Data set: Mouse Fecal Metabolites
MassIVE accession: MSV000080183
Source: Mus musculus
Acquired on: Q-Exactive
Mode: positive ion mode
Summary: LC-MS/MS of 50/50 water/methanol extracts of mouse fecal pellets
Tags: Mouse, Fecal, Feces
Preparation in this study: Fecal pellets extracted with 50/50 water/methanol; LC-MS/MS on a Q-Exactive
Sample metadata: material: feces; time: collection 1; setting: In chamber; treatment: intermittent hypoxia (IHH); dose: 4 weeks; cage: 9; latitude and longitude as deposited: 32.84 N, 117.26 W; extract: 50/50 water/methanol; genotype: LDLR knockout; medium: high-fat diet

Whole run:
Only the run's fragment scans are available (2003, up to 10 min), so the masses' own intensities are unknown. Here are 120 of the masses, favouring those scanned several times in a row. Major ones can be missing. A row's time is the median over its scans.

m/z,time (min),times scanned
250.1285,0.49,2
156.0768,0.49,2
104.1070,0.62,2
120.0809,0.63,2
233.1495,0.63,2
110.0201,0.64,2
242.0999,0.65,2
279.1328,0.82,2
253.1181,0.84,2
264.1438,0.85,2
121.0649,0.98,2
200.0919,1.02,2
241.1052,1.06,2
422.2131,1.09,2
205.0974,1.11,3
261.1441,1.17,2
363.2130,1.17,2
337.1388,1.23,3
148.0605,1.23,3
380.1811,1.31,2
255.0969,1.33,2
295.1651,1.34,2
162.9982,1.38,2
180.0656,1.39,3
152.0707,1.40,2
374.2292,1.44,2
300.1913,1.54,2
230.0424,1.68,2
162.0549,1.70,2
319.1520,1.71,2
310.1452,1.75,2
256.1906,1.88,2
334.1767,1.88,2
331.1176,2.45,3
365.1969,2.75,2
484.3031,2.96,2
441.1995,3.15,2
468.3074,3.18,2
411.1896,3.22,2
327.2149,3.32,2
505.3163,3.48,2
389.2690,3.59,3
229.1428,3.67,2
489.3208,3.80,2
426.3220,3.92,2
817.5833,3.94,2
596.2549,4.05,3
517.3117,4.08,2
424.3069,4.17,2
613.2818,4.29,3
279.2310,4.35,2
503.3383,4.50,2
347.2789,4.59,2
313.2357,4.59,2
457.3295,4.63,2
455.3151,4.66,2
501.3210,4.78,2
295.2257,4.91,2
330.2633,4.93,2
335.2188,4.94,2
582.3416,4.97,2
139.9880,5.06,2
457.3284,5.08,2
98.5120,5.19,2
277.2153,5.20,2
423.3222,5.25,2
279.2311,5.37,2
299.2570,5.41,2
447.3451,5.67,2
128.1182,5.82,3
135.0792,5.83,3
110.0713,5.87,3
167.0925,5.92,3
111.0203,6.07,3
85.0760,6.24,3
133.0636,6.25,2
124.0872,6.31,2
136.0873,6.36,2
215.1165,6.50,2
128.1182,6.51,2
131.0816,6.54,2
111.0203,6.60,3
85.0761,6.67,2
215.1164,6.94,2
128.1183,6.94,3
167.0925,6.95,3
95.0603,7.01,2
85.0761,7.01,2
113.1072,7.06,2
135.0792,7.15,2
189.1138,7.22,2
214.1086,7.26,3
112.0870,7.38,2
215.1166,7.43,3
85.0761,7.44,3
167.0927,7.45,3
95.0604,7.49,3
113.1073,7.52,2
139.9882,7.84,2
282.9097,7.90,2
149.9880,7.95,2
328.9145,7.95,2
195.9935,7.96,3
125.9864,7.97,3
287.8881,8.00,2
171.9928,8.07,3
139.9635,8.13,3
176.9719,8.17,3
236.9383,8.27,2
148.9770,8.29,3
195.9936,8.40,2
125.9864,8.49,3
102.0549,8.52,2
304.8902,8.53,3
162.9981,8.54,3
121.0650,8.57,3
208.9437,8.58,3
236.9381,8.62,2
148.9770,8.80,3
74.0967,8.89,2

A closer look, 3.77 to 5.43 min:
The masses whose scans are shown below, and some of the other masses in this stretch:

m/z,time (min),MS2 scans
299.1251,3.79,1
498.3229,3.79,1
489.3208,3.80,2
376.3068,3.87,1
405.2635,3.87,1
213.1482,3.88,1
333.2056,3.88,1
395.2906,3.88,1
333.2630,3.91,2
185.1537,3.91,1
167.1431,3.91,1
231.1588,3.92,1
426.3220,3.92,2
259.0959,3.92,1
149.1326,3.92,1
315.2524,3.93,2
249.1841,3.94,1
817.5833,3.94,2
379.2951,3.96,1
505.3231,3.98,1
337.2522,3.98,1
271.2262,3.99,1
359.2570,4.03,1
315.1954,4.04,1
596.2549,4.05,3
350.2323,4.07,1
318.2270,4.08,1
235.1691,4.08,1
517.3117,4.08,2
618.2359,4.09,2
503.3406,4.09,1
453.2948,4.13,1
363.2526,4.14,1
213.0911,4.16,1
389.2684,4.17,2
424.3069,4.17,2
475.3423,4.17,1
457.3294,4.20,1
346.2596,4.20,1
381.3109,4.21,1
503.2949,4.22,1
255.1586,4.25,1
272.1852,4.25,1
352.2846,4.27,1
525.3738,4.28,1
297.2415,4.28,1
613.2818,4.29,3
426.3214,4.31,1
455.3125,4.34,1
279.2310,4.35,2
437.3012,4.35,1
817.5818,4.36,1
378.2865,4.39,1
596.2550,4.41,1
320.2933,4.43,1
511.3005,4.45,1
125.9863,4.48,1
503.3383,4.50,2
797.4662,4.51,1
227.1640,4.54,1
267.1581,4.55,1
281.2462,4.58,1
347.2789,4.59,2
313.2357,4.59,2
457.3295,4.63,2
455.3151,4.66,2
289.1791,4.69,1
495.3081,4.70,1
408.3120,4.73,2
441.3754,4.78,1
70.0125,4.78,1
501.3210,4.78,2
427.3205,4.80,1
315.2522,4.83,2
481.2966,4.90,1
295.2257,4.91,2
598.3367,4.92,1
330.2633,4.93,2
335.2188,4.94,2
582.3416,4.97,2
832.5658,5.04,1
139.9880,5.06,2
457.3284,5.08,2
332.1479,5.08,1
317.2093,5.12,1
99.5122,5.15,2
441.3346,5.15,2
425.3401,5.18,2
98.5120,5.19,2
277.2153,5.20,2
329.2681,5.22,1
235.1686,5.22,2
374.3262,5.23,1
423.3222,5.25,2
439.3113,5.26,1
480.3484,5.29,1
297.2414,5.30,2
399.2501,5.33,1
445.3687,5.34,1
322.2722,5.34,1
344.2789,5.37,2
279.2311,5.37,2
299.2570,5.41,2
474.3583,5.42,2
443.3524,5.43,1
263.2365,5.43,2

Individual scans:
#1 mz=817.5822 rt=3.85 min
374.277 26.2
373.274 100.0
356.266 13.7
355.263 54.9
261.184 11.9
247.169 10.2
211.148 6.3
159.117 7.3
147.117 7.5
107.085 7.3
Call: Composition C48H81O10+; not identified further. (p = 1.00).
Peak assignments:
107.085 C8H11+
147.117 C11H15+
159.117 C12H15+
211.148 C16H19+
247.169 C16H23O2+
261.184 C17H25O2+
355.263 C24H35O2+
373.274 C24H37O3+

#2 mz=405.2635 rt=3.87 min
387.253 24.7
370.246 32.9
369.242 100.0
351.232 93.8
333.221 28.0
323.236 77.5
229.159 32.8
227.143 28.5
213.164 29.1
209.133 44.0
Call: Likely formula C24H36O5 ([M+H]+, ion C24H37O5+). (p = 0.93). Likely class: Steroids and steroid derivatives.
Peak assignments:
209.133 C16H17+
213.164 C16H21+ (C8H16O5 lost)
227.143 C16H19O+ (C8H18O4 lost)
229.159 C16H21O+ (C8H16O4 lost)
323.236 C23H31O+
333.221 C24H29O+
351.232 C24H31O2+ (3 H2O lost)
369.242 C24H33O3+ (2 H2O lost)
387.253 C24H35O4+ (H2O lost)
Chance of each structure for C24H36O5 [M+H]+:
7beta-hydroxy-3,12-dioxo-5beta-cholan-24-oate, CC(CCC(=O)O)C1CCC2C3C(O)CC4CC(=O)CCC4(C)C3CC(=O)C12C 0.10
none of these 0.90

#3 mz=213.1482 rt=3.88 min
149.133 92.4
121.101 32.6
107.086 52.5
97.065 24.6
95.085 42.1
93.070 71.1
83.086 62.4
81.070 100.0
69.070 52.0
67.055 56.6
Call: Composition C12H21O3+; not identified further. (p = 1.00).
Peak assignments:
67.055 C5H7+ (C7H14O3 lost)
69.070 C5H9+ (C7H12O3 lost)
81.070 C6H9+ (C6H12O3 lost)
83.086 C6H11+ (C6H10O3 lost)
93.070 C7H9+ (C5H12O3 lost)
95.085 C7H11+ (C5H10O3 lost)
97.065 C6H9O+ (C6H12O2 lost)
107.086 C8H11+ (C4H10O3 lost)
121.101 C9H13+ (C3H8O3 lost)
149.133 C11H17+ (CH2O2 + H2O lost)

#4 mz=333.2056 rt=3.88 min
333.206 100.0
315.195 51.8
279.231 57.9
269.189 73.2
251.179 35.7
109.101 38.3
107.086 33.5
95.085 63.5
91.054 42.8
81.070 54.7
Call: Composition C20H29O4+; not identified further. (p = 1.00).
Peak assignments:
81.070 C6H9+
91.054 C7H7+
95.085 C7H11+
107.086 C8H11+
109.101 C8H13+
251.179 C19H23+
269.189 C19H25O+ (CH2O2 + H2O lost)
315.195 C20H27O3+ (H2O lost)
333.206 C20H29O4+ (precursor)

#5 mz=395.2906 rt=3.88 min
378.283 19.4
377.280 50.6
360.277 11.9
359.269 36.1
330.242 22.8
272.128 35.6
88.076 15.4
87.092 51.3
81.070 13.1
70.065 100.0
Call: Likely formula C22H38N2O4 ([M+H]+, ion C22H39N2O4+). (p = 0.82).
Peak assignments:
70.065 C4H8N+
81.070 C6H9+
87.092 C4H11N2+
88.076 C4H10NO+
330.242 C21H32NO2+
359.269 C22H35N2O2+ (2 H2O lost)
377.280 C22H37N2O3+ (H2O lost)

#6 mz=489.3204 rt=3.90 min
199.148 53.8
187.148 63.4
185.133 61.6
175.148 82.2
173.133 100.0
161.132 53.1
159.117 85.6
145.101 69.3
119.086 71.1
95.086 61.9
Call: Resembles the [M+H]+ spectrum of Bridgesigenin A (CC1(CO)CC2C3=CCC4C5(C)CCC(O)C(C)(C)C5CCC4(C)C3(C)C3CC2(CC1O)C(=O)O3, m/z 487.3418); the precursor differs by +O -CH2. That gives C29H44O6 ([M+H]+). The formula is firmer than the structure.
Peak assignments:
119.086 C9H11+
145.101 C11H13+
159.117 C12H15+
161.132 C12H17+
173.133 C13H17+
175.148 C13H19+
185.133 C14H17+
187.148 C14H19+
199.148 C15H19+

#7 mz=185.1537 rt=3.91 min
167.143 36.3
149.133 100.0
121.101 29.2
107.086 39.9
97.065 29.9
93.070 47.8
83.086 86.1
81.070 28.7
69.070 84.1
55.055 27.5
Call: Composition C11H21O2+; not identified further. (p = 1.00).
Peak assignments:
55.055 C4H7+ (C7H14O2 lost)
69.070 C5H9+ (C6H12O2 lost)
81.070 C6H9+ (C5H12O2 lost)
83.086 C6H11+ (C5H10O2 lost)
93.070 C7H9+
97.065 C6H9O+ (C5H12O lost)
107.086 C8H11+
121.101 C9H13+
149.133 C11H17+ (2 H2O lost)
167.143 C11H19O+ (H2O lost)

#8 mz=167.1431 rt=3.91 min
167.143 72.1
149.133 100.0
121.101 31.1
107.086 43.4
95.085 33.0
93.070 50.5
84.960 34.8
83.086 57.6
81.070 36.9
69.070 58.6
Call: Composition C11H19O+; not identified further. (p = 1.00).
Peak assignments:
69.070 C5H9+ (C6H10O lost)
81.070 C6H9+ (C5H10O lost)
83.086 C6H11+ (C5H8O lost)
93.070 C7H9+ (C4H10O lost)
95.085 C7H11+ (C4H8O lost)
107.086 C8H11+ (C3H8O lost)
121.101 C9H13+ (C2H6O lost)
149.133 C11H17+ (H2O lost)
167.143 C11H19O+ (precursor)

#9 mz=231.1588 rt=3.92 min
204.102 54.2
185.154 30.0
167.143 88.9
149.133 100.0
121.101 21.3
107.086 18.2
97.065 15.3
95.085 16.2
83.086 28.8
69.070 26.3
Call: Likely formula C12H22O4 ([M+H]+, ion C12H23O4+). (p = 0.99).
Peak assignments:
69.070 C5H9+ (C7H14O4 lost)
83.086 C6H11+ (C6H12O4 lost)
95.085 C7H11+ (C5H12O4 lost)
97.065 C6H9O+ (C6H14O3 lost)
107.086 C8H11+
121.101 C9H13+
149.133 C11H17+
167.143 C11H19O+ (CH2O2 + H2O lost)
185.154 C11H21O2+ (CH2O2 lost)
Chance of each structure for C12H22O4 [M+H]+:
Dodecanedioic acid, O=C(O)CCCCCCCCCCC(=O)O 0.07
11-formyloxyundecanoic acid, O=COCCCCCCCCCCC(=O)O 0.03
none of these 0.90

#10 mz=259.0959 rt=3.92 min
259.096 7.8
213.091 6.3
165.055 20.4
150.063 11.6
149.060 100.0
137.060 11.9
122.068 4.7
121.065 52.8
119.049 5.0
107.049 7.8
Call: C15H14O4, seen as [M+H]+; assigned to O-Desmethylangolensin, CC(C(=O)c1ccc(O)cc1O)c1ccc(O)cc1. (p = 0.97). Likely class: Stilbenes.
Peak assignments:
107.049 C7H7O+ (C8H8O3 lost)
119.049 C8H7O+ (C7H8O3 lost)
121.065 C8H9O+ (*C(C)c1ccc(O)cc1)
137.060 C8H9O2+ (C7H6O2 lost)
149.060 C9H9O2+ (*C(=O)C(C)c1ccc(O)cc1)
165.055 C9H9O3+ (*C(C)C(=O)c1ccc(O)cc1O)
213.091 C14H13O2+ (CH2O2 lost)
259.096 C15H15O4+ (precursor)
Chance of each structure for C15H14O4 [M+H]+:
O-Desmethylangolensin, CC(C(=O)c1ccc(O)cc1O)c1ccc(O)cc1 0.97
none of these 0.03

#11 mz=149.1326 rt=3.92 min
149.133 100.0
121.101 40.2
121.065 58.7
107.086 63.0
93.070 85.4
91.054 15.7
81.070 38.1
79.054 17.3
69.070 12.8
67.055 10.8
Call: Composition C11H17+; not identified further. Possibly formed in the source. (p = 1.00).
Peak assignments:
67.055 C5H7+ (C6H10 lost)
69.070 C5H9+ (C6H8 lost)
79.054 C6H7+ (C5H10 lost)
81.070 C6H9+ (C5H8 lost)
91.054 C7H7+ (C4H10 lost)
93.070 C7H9+ (C4H8 lost)
107.086 C8H11+ (C3H6 lost)
121.101 C9H13+ (C2H4 lost)
149.133 C11H17+ (precursor)

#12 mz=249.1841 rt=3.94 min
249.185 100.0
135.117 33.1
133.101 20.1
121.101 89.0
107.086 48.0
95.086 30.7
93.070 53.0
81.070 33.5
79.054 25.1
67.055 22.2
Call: Composition C16H25O2+; not identified further. (p = 1.00).
Peak assignments:
67.055 C5H7+ (C11H18O2 lost)
79.054 C6H7+ (C10H18O2 lost)
81.070 C6H9+ (C10H16O2 lost)
93.070 C7H9+ (C9H16O2 lost)
95.086 C7H11+ (C9H14O2 lost)
107.086 C8H11+ (C8H14O2 lost)
121.101 C9H13+ (C7H12O2 lost)
133.101 C10H13+ (C6H12O2 lost)
135.117 C10H15+ (C6H10O2 lost)
249.185 C16H25O2+ (precursor)

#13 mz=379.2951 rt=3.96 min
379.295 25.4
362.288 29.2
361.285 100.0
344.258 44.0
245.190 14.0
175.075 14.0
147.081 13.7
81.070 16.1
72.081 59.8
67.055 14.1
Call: Likely formula C22H38N2O3 ([M+H]+, ion C22H39N2O3+). (p = 0.89).
Peak assignments:
67.055 C5H7+
72.081 C4H10N+
81.070 C6H9+
147.081 C10H11O+
175.075 C11H11O2+
245.190 C17H25O+ (C5H14N2O2 lost)
344.258 C22H34NO2+ (H2O + NH3 lost)
361.285 C22H37N2O2+ (H2O lost)
379.295 C22H39N2O3+ (precursor)

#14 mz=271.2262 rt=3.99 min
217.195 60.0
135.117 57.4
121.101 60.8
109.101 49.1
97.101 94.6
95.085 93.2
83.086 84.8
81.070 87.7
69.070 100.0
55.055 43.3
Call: Composition C16H31O3+; not identified further. (p = 1.00).
Peak assignments:
55.055 C4H7+
69.070 C5H9+
81.070 C6H9+ (C10H22O3 lost)
83.086 C6H11+ (C10H20O3 lost)
95.085 C7H11+ (C9H20O3 lost)
97.101 C7H13+ (C9H18O3 lost)
109.101 C8H13+ (C8H18O3 lost)
121.101 C9H13+
135.117 C10H15+
217.195 C16H25+ (3 H2O lost)

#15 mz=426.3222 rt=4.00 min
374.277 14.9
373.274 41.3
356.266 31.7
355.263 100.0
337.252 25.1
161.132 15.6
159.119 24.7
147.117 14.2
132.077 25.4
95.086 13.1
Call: cholic acid, CC(CCC(=O)O)C1CCC2C3C(O)CC4CC(O)CCC4(C)C3CC(O)C12C or a close isomer (C24H40O5, [M+NH4]+). (p = 0.96). Likely class: Steroids and steroid derivatives.
Peak assignments:
95.086 C7H11+
147.117 C11H15+
161.132 C12H17+
337.252 C24H33O+
355.263 C24H35O2+
373.274 C24H37O3+ (2 H2O + NH3 lost)
Chance of each structure for C24H40O5 [M+NH4]+:
cholic acid, CC(CCC(=O)O)C1CCC2C3C(O)CC4CC(O)CCC4(C)C3CC(O)C12C 0.44
Muricholic acid, CC(CCC(=O)O)C1CCC2C3C(O)C(O)C4CC(O)CCC4(C)C3CCC12C 0.10
CC(CCC(=O)O)C1C(O)CC2C3C(O)CC4CCCCC4(C)C3CC(O)C21C 0.07
CC(CCC(=O)O)C1CC(O)C2C3CCC4CC(O)CCC4(C)C3C(O)CC12C 0.05
1,3,12-Trihydroxycholan-24-oic acid, CC(CCC(=O)O)C1CCC2C3CCC4CC(O)CC(O)C4(C)C3CC(O)C12C 0.04
none of these 0.30

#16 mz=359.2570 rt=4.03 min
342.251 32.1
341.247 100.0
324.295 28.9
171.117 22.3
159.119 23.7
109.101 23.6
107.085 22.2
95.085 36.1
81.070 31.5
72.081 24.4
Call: Composition C23H35O3+; not identified further. (p = 0.99).
Peak assignments:
81.070 C6H9+
95.085 C7H11+
107.085 C8H11+
109.101 C8H13+
171.117 C13H15+ (C10H20O3 lost)
341.247 C23H33O2+ (H2O lost)
Chance of each structure for C23H38O5 [M+H-2H2O]+:
Noravicholic acid, CC(CC(=O)O)C1C(O)CC2C3C(O)CC4CC(O)CCC4(C)C3CCC21C 0.07
Norcholic acid, CC(CC(=O)O)C1CCC2C3C(O)CC4CC(O)CCC4(C)C3CC(O)C12C 0.04
none of these 0.89

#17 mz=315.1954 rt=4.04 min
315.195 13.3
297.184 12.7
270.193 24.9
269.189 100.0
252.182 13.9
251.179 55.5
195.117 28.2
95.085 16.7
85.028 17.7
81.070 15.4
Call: Composition C20H27O3+; not identified further. (p = 1.00).
Peak assignments:
81.070 C6H9+
85.028 C4H5O2+
95.085 C7H11+
195.117 C15H15+ (C5H12O3 lost)
251.179 C19H23+ (CH2O2 + H2O lost)
269.189 C19H25O+ (CH2O2 lost)
297.184 C20H25O2+ (H2O lost)
315.195 C20H27O3+ (precursor)

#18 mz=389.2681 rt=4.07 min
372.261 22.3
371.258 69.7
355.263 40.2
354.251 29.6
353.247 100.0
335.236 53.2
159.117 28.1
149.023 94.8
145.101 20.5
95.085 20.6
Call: Composition C24H37O4+; not identified further. (p = 1.00). Likely class: Steroids and steroid derivatives.
Peak assignments:
95.085 C7H11+
145.101 C11H13+
149.023 C8H5O3+
159.117 C12H15+
335.236 C24H31O+ (3 H2O lost)
353.247 C24H33O2+ (2 H2O lost)
371.258 C24H35O3+ (H2O lost)

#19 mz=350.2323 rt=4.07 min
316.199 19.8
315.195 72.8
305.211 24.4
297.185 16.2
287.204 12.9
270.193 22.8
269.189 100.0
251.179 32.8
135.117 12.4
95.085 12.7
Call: [M+NH4]+ of C20H28O4; a weak lead is CC(C)(O)c1ccc2c(c1)C(O)CC1C(C)(C(=O)O)CCCC21C or something close to it. (p = 0.62).
Peak assignments:
95.085 C7H11+
135.117 C10H15+
251.179 C19H23+
269.189 C19H25O+
297.185 C20H25O2+ (2 H2O + NH3 lost)
305.211 C19H29O3+ (CH3NO lost)
315.195 C20H27O3+ (H2O + NH3 lost)
Chance of each structure for C20H28O4 [M+NH4]+:
CC(C)(O)c1ccc2c(c1)C(O)CC1C(C)(C(=O)O)CCCC21C 0.27
CC(CO)c1ccc2c(c1)C(O)CC1C(C)(C(=O)O)CCCC21C 0.12
1beta,7beta-Dihydroxydehydroabietic acid, CC(C)c1ccc2c(c1)C(O)CC1C(C)(C(=O)O)CCC(O)C21C 0.05
CC(C)(O)c1ccc2c(c1)CCC1C(C)(C(=O)O)CCC(O)C21C 0.03
CC(O)(CO)c1ccc2c(c1)CCC1C(C)(C(=O)O)CCCC21C 0.03
none of these 0.50

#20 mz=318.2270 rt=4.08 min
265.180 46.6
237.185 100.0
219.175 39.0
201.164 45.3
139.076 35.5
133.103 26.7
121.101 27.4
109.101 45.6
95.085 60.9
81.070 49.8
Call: Likely formula C16H28O5 ([M+NH4]+, ion C16H32NO5+). (p = 0.96).
Peak assignments:
81.070 C6H9+
95.085 C7H11+
109.101 C8H13+
121.101 C9H13+
139.076 C8H11O2+
201.164 C15H21+
219.175 C15H23O+
237.185 C15H25O2+
265.180 C16H25O3+ (2 H2O + NH3 lost)

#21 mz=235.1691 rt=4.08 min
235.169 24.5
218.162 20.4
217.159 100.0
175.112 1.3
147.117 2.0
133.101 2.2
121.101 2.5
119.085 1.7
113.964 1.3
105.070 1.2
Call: Composition C15H23O2+; not identified further. (p = 1.00).
Peak assignments:
217.159 C15H21O+ (H2O lost)
235.169 C15H23O2+ (precursor)

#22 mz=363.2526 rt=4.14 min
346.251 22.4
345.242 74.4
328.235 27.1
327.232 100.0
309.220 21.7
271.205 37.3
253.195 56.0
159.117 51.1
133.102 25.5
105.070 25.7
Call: Likely formula C22H34O4 ([M+H]+, ion C22H35O4+). (p = 0.82).
Peak assignments:
105.070 C8H9+
133.102 C10H13+
159.117 C12H15+
253.195 C19H25+
271.205 C19H27O+ (C3H8O3 lost)
309.220 C22H29O+ (3 H2O lost)
327.232 C22H31O2+ (2 H2O lost)
345.242 C22H33O3+ (H2O lost)
Chance of each structure:
Dinorhyocholic acid, CC(C(=O)O)C1CCC2C3C(O)C(O)C4CC(O)CCC4(C)C3CCC12C as [M+H-H2O]+ 0.12
CC1C(=O)OC2CC3C4CCC5CC(O)C(O)CC5(C)C4CCC3(C)C21 as [M+H]+ 0.09
CC(C(=O)O)C1CCC2C3CCC4CC(O)CCC4(C)C3C(=O)CC12C as [M+H]+ 0.08
Dinoravicholic acid, CC(C(=O)O)C1C(O)CC2C3C(O)CC4CC(O)CCC4(C)C3CCC21C as [M+H-H2O]+ 0.07
none of these 0.64

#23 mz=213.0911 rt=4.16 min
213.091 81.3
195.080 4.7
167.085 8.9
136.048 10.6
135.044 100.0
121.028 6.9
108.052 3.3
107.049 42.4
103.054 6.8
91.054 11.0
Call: Composition C14H13O2+; not identified further. (p = 1.00).
Peak assignments:
91.054 C7H7+ (C7H6O2 lost)
103.054 C8H7+ (C6H6O2 lost)
107.049 C7H7O+ (C7H6O lost)
121.028 C7H5O2+ (C7H8 lost)
135.044 C8H7O2+ (C6H6 lost)
167.085 C13H11+ (CH2O2 lost)
195.080 C14H11O+ (H2O lost)
213.091 C14H13O2+ (precursor)

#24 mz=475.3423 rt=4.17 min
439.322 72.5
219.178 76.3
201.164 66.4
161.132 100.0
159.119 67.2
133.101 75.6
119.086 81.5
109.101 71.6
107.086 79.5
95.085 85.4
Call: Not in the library, but it fragments like ilexgeninA (CC1CCC2(C(=O)O)CCC3(C)C(=CCC4C5(C)CCC(O)C(C)(C(=O)O)C5CCC43C)C2C1(C)O) offset by -27.9949 = -CO. That gives C29H46O5 ([M+H]+). The scaffold is a hypothesis.
Peak assignments:
95.085 C7H11+
107.086 C8H11+
109.101 C8H13+
119.086 C9H11+
133.101 C10H13+
161.132 C12H17+
201.164 C15H21+
439.322 C29H43O3+ (2 H2O lost)

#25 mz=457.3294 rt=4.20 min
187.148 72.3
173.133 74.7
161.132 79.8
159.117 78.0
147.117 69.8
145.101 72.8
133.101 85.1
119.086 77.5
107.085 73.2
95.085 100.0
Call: Comes out with scan 24, and together they fit one molecule, C29H46O5, as [M+H]+ there and [M+H-H2O]+ here. The ion is then C29H45O4+.
Peak assignments:
95.085 C7H11+
107.085 C8H11+
119.086 C9H11+
133.101 C10H13+
145.101 C11H13+
147.117 C11H15+
159.117 C12H15+
161.132 C12H17+
173.133 C13H17+
187.148 C14H19+

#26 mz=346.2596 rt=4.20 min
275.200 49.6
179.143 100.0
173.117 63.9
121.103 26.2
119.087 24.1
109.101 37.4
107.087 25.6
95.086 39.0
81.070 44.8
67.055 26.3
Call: Likely formula C18H32O5 ([M+NH4]+, ion C18H36NO5+). (p = 0.93). Likely class: Fatty Acyls.
Peak assignments:
67.055 C5H7+
81.070 C6H9+
95.086 C7H11+
107.087 C8H11+
109.101 C8H13+
173.117 C9H17O3+ (C9H19NO2 lost)
179.143 C12H19O+
275.200 C18H27O2+

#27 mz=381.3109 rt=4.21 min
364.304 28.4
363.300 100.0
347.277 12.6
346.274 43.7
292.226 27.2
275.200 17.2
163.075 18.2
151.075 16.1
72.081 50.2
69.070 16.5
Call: Likely formula C22H40N2O3 ([M+H]+, ion C22H41N2O3+). (p = 0.94).
Peak assignments:
69.070 C5H9+
72.081 C4H10N+
151.075 C9H11O2+
163.075 C10H11O2+
292.226 C18H30NO2+ (C4H11NO lost)
346.274 C22H36NO2+ (H2O + NH3 lost)
363.300 C22H39N2O2+ (H2O lost)

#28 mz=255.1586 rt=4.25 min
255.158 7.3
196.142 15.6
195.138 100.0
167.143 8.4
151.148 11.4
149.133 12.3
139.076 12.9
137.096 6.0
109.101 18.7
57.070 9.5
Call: Composition C14H23O4+; not identified further. (p = 0.99).
Peak assignments:
57.070 C4H9+ (C10H14O4 lost)
109.101 C8H13+ (C6H10O4 lost)
137.096 C9H13O+ (C5H10O3 lost)
139.076 C8H11O2+ (C6H12O2 lost)
149.133 C11H17+ (C3H6O4 lost)
151.148 C11H19+ (C3H4O4 lost)
167.143 C11H19O+ (C3H4O3 lost)
195.138 C12H19O2+ (C2H4O2 lost)
255.158 C14H23O4+ (precursor)

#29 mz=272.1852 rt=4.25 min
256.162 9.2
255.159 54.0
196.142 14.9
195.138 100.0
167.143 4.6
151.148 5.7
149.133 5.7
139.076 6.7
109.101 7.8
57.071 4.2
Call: Composition C14H26NO4+; not identified further. (p = 1.00).
Peak assignments:
57.071 C4H9+
109.101 C8H13+ (C6H13NO4 lost)
139.076 C8H11O2+ (C6H15NO2 lost)
149.133 C11H17+ (C3H9NO4 lost)
151.148 C11H19+ (C3H7NO4 lost)
167.143 C11H19O+ (C3H7NO3 lost)
195.138 C12H19O2+ (C2H7NO2 lost)
255.159 C14H23O4+ (NH3 lost)

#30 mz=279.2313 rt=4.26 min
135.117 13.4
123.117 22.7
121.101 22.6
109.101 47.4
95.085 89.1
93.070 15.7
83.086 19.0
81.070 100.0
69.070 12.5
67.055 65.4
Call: Composition C18H31O2+; not identified further. (p = 1.00). Likely class: Fatty Acyls.
Peak assignments:
67.055 C5H7+
69.070 C5H9+
81.070 C6H9+ (C12H22O2 lost)
83.086 C6H11+ (C12H20O2 lost)
93.070 C7H9+ (C11H22O2 lost)
95.085 C7H11+ (C11H20O2 lost)
109.101 C8H13+ (C10H18O2 lost)
121.101 C9H13+ (C9H18O2 lost)
123.117 C9H15+ (C9H16O2 lost)
135.117 C10H15+ (C8H16O2 lost)

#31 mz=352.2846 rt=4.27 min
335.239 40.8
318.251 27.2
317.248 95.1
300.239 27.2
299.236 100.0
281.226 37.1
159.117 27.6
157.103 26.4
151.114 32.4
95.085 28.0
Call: Likely formula C21H34O3 ([M+NH4]+, ion C21H38NO3+). (p = 0.91).
Peak assignments:
95.085 C7H11+
159.117 C12H15+
281.226 C21H29+
299.236 C21H31O+ (2 H2O + NH3 lost)
317.248 C21H33O2+ (H2O + NH3 lost)
Chance of each structure for C21H34O3 [M+NH4]+:
5alpha-pregnan-3alpha,11beta-diol-20-one, CC(=O)C1CCC2C3CCC4CC(O)CCC4(C)C3C(O)CC12C 0.14
CC(=O)C1CCC2C3CC(O)C4CC(O)CCC4(C)C3CCC12C 0.10
3alpha,12alpha-Dihydroxy-5beta-pregnan-20-one, CC(=O)C1CCC2C3CCC4CC(O)CCC4(C)C3CC(O)C12C 0.04
CC(=O)C1(O)CCC2C3CCC4CC(O)CCC4(C)C3CCC21C 0.04
none of these 0.68

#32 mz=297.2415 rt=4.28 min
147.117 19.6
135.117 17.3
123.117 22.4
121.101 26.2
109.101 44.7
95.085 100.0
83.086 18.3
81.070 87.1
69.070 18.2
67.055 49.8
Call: Tentatively the lipid FA 18:1;O2 (C18H34O4, [M+H-H2O]+). (p = 0.55).
Peak assignments:
67.055 C5H7+
69.070 C5H9+
81.070 C6H9+
83.086 C6H11+
95.085 C7H11+
109.101 C8H13+ (C10H20O3 lost)
121.101 C9H13+ (C9H20O3 lost)
123.117 C9H15+ (C9H18O3 lost)
135.117 C10H15+ (C8H18O3 lost)
147.117 C11H15+

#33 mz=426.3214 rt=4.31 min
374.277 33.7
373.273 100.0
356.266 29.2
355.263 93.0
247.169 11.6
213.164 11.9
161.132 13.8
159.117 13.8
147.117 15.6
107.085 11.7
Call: [M+NH4]+ of cholic acid (C24H40O5); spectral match. CC(CCC(=O)O)C1CCC2C3C(O)CC4CC(O)CCC4(C)C3CC(O)C12C.
Peak assignments:
107.085 C8H11+
147.117 C11H15+
159.117 C12H15+
161.132 C12H17+
213.164 C16H21+
355.263 C24H35O2+
373.273 C24H37O3+ (2 H2O + NH3 lost)

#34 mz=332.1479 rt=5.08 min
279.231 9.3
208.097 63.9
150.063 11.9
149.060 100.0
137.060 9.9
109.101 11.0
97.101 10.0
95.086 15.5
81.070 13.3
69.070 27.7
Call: Likely formula C18H21NO5 ([M+H]+, ion C18H22NO5+). (p = 0.80).
Peak assignments:
69.070 C5H9+
81.070 C6H9+
95.086 C7H11+
97.101 C7H13+
109.101 C8H13+
137.060 C8H9O2+ (C10H13NO3 lost)
149.060 C9H9O2+ (C9H13NO3 lost)
208.097 C11H14NO3+ (C7H8O2 lost)
Chance of each structure for C18H18O5 [M+NH4]+:
Diethylene glycol dibenzoate, O=C(OCCOCCOC(=O)c1ccccc1)c1ccccc1 0.07
COc1ccc2c(c1)OC1c3cc(OC)c(OC)cc3OCC21 0.04
none of these 0.89

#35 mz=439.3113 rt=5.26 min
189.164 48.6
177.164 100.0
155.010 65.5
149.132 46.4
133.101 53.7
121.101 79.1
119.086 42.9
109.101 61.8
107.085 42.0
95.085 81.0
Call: Ranked ion formulas (unconfirmed): C31H39N2+ 0.24. Fragments with one fitting formula: 149.132 C11H17+, 133.101 C10H13+, 121.101 C9H13+, 119.086 C9H11+, 109.101 C8H13+, 107.085 C8H11+, 95.085 C7H11+.

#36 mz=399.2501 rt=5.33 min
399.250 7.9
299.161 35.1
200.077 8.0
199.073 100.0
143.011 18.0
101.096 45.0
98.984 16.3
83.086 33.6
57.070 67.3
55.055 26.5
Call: C18H39O7P, seen as [M+H]+; assigned to Tri(butoxyethyl)phosphate, CCCCOCCOP(=O)(OCCOCCCC)OCCOCCCC. (p = 0.96).
Peak assignments:
55.055 C4H7+
57.070 C4H9+ (*CCCC)
83.086 C6H11+
98.984 H4O4P+
101.096 C6H13O+ (*CCOCCCC)
143.011 C2H8O5P+
199.073 C6H16O5P+
299.161 C12H28O6P+ (*OP(=O)(OCCOCCCC)OCCOCCCC)
399.250 C18H40O7P+ (precursor)
Chance of each structure for C18H39O7P [M+H]+:
Tri(butoxyethyl)phosphate, CCCCOCCOP(=O)(OCCOCCCC)OCCOCCCC 0.96
none of these 0.04

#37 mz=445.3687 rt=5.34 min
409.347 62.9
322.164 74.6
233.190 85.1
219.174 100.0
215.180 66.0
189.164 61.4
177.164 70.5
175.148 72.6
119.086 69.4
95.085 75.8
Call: Formula only (level 4): C29H48O3, [M+H]+.
Peak assignments:
95.085 C7H11+
119.086 C9H11+
175.148 C13H19+
177.164 C13H21+
189.164 C14H21+
215.180 C16H23+
219.174 C15H23O+
233.190 C16H25O+
409.347 C29H45O+ (2 H2O lost)

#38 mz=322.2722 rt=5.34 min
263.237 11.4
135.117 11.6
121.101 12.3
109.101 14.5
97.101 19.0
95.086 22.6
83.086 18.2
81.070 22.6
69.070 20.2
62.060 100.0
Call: NAE 18:3, C20H35NO2, [M+H]+; N-acylethanolamine by its class-specific fragments.
Peak assignments:
62.060 C2H8NO+
69.070 C5H9+
81.070 C6H9+
83.086 C6H11+
95.086 C7H11+
97.101 C7H13+
109.101 C8H13+
121.101 C9H13+
135.117 C10H15+ (C10H21NO2 lost)
263.237 C18H31O+ (C2H5NO lost)

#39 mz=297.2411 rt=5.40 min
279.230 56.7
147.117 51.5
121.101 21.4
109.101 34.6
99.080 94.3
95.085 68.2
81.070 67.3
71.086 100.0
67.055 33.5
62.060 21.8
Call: Composition C18H33O3+; not identified further. (p = 1.00).
Peak assignments:
67.055 C5H7+
71.086 C5H11+
81.070 C6H9+
95.085 C7H11+
99.080 C6H11O+ (C12H22O2 lost)
109.101 C8H13+ (C10H20O3 lost)
121.101 C9H13+ (C9H20O3 lost)
147.117 C11H15+
279.230 C18H31O2+ (H2O lost)

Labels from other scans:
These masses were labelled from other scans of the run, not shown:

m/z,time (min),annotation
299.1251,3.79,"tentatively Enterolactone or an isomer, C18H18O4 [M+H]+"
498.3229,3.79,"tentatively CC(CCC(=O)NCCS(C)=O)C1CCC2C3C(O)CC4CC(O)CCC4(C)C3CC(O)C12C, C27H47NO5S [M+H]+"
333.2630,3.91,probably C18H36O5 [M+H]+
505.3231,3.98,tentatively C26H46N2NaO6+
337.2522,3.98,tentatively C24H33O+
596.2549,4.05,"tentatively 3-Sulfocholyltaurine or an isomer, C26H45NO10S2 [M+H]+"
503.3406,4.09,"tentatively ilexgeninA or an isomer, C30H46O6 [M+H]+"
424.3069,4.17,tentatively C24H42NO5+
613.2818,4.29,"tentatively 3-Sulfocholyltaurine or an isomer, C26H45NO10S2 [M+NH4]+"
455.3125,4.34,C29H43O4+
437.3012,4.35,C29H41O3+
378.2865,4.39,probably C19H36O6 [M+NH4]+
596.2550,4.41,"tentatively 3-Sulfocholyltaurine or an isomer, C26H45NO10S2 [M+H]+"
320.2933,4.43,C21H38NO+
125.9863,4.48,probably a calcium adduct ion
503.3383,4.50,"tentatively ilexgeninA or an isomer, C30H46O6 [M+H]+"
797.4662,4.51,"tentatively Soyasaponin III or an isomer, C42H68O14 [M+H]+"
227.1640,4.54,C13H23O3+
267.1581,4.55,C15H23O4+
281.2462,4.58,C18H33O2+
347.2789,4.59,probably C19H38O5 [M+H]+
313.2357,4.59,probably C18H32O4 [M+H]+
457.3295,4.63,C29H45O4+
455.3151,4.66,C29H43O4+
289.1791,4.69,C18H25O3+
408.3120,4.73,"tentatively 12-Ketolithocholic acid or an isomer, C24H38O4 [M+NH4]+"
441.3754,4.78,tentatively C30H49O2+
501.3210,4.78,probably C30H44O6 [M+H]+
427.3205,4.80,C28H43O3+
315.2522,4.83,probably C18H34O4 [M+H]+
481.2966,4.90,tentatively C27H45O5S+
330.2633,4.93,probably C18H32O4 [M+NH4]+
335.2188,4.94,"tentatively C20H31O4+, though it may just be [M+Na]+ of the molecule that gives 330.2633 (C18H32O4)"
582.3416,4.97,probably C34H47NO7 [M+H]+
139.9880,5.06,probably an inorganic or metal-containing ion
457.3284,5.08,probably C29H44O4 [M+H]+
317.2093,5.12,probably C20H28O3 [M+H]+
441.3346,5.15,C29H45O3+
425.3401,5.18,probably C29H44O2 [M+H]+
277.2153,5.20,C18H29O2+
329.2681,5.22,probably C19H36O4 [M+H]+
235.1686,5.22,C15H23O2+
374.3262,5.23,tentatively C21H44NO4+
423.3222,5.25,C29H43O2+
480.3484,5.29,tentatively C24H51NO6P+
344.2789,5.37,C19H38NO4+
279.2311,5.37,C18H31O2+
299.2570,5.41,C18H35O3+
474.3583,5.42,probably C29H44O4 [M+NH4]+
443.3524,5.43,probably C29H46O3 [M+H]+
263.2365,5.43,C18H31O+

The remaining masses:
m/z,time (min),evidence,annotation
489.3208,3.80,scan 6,probably C29H44O6 [M+H]+
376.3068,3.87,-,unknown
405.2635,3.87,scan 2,probably C24H36O5 [M+H]+
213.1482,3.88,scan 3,C12H21O3+
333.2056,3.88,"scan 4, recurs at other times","C20H29O4+ (perhaps background, or a peak's tail)"
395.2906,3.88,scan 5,probably C22H38N2O4 [M+H]+
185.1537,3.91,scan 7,C11H21O2+
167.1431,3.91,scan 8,C11H19O+
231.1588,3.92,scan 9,probably C12H22O4 [M+H]+
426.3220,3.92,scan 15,"cholic acid or an isomer, C24H40O5 [M+NH4]+"
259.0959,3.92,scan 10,"O-Desmethylangolensin, C15H14O4 [M+H]+"
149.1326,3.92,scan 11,C11H17+
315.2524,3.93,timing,probably [M+H-H2O]+ of the molecule that gives 333.2630 (C18H36O5)
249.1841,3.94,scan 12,C16H25O2+
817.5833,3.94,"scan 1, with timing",probably [2M+H]+ of the molecule that gives 426.3220 (cholic acid or an isomer)
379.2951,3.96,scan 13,probably C22H38N2O3 [M+H]+
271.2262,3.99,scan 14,C16H31O3+
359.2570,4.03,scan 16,C23H35O3+
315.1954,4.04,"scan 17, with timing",probably [M+H-H2O]+ of the molecule that gives 350.2323 (C20H28O4)
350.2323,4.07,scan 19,"tentatively CC(C)(O)c1ccc2c(c1)C(O)CC1C(C)(C(=O)O)CCCC21C or an isomer, C20H28O4 [M+NH4]+"
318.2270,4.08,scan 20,probably C16H28O5 [M+NH4]+
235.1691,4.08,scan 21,C15H23O2+
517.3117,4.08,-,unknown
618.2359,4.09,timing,probably [M+Na]+ of the molecule that gives 596.2549 (tentatively 3-Sulfocholyltaurine or an isomer)
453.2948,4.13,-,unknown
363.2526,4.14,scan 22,probably C22H34O4 [M+H]+
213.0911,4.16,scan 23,C14H13O2+
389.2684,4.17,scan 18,C24H37O4+
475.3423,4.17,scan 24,probably C29H46O5 [M+H]+
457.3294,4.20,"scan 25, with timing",probably [M+H-H2O]+ of the molecule that gives 475.3423 (C29H46O5)
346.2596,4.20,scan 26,probably C18H32O5 [M+NH4]+
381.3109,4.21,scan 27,probably C22H40N2O3 [M+H]+
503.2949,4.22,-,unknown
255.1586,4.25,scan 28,C14H23O4+
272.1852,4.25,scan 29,C14H26NO4+
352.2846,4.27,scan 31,probably C21H34O3 [M+NH4]+
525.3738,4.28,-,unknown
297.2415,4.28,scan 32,"tentatively FA 18:1;O2, C18H34O4 [M+H-H2O]+"
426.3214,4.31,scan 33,"putatively cholic acid, C24H40O5 [M+NH4]+"
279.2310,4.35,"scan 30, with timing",probably [M+H-2H2O]+ of the molecule that gives 297.2415 (tentatively FA 18:1;O2)
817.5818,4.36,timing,probably [2M+H]+ of the molecule that gives 426.3214 (putatively cholic acid)
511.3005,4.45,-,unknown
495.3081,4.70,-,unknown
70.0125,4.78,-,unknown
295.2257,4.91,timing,probably [M+H-H2O]+ of the molecule that gives 330.2633 (C18H32O4)
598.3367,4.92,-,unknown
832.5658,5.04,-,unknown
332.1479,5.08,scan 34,probably C18H21NO5 [M+H]+
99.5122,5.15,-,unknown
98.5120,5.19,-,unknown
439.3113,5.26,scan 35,unknown
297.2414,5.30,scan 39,C18H33O3+
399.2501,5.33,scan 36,"Tri(butoxyethyl)phosphate, C18H39O7P [M+H]+, usually a lab contaminant"
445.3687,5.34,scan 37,probably C29H48O3 [M+H]+
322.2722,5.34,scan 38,"NAE 18:3, C20H35NO2 [M+H]+"

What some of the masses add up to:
- At 3.91 min, 2 masses probably come from one molecule, C18H36O5: 333.2630 [M+H]+ and 315.2524 [M+H-H2O]+.
- At 3.92 min, 2 masses probably come from one molecule, cholic acid or an isomer (C24H40O5): 426.3220 [M+NH4]+ and 817.5833 [2M+H]+.
- At 4.05 min, 2 masses probably come from one molecule, tentatively 3-Sulfocholyltaurine or an isomer (C26H45NO10S2): 596.2549 [M+H]+ and 618.2359 [M+Na]+.
- At 4.07 min, 2 masses probably come from one molecule, tentatively CC(C)(O)c1ccc2c(c1)C(O)CC1C(C)(C(=O)O)CCCC21C or an isomer (C20H28O4): 350.2323 [M+NH4]+ and 315.1954 [M+H-H2O]+.
- At 4.17 min, 2 masses probably come from one molecule, C29H46O5: 475.3423 [M+H]+ and 457.3294 [M+H-H2O]+.
- At 4.28 min, 2 masses probably come from one molecule, tentatively FA 18:1;O2 (C18H34O4): 297.2415 [M+H-H2O]+ and 279.2310 [M+H-2H2O]+.
- At 4.31 min, 2 masses probably come from one molecule, putatively cholic acid (C24H40O5): 426.3214 [M+NH4]+ and 817.5818 [2M+H]+.
- At 4.93 min, 2 masses probably come from one molecule, C18H32O4: 330.2633 [M+NH4]+ and 295.2257 [M+H-H2O]+.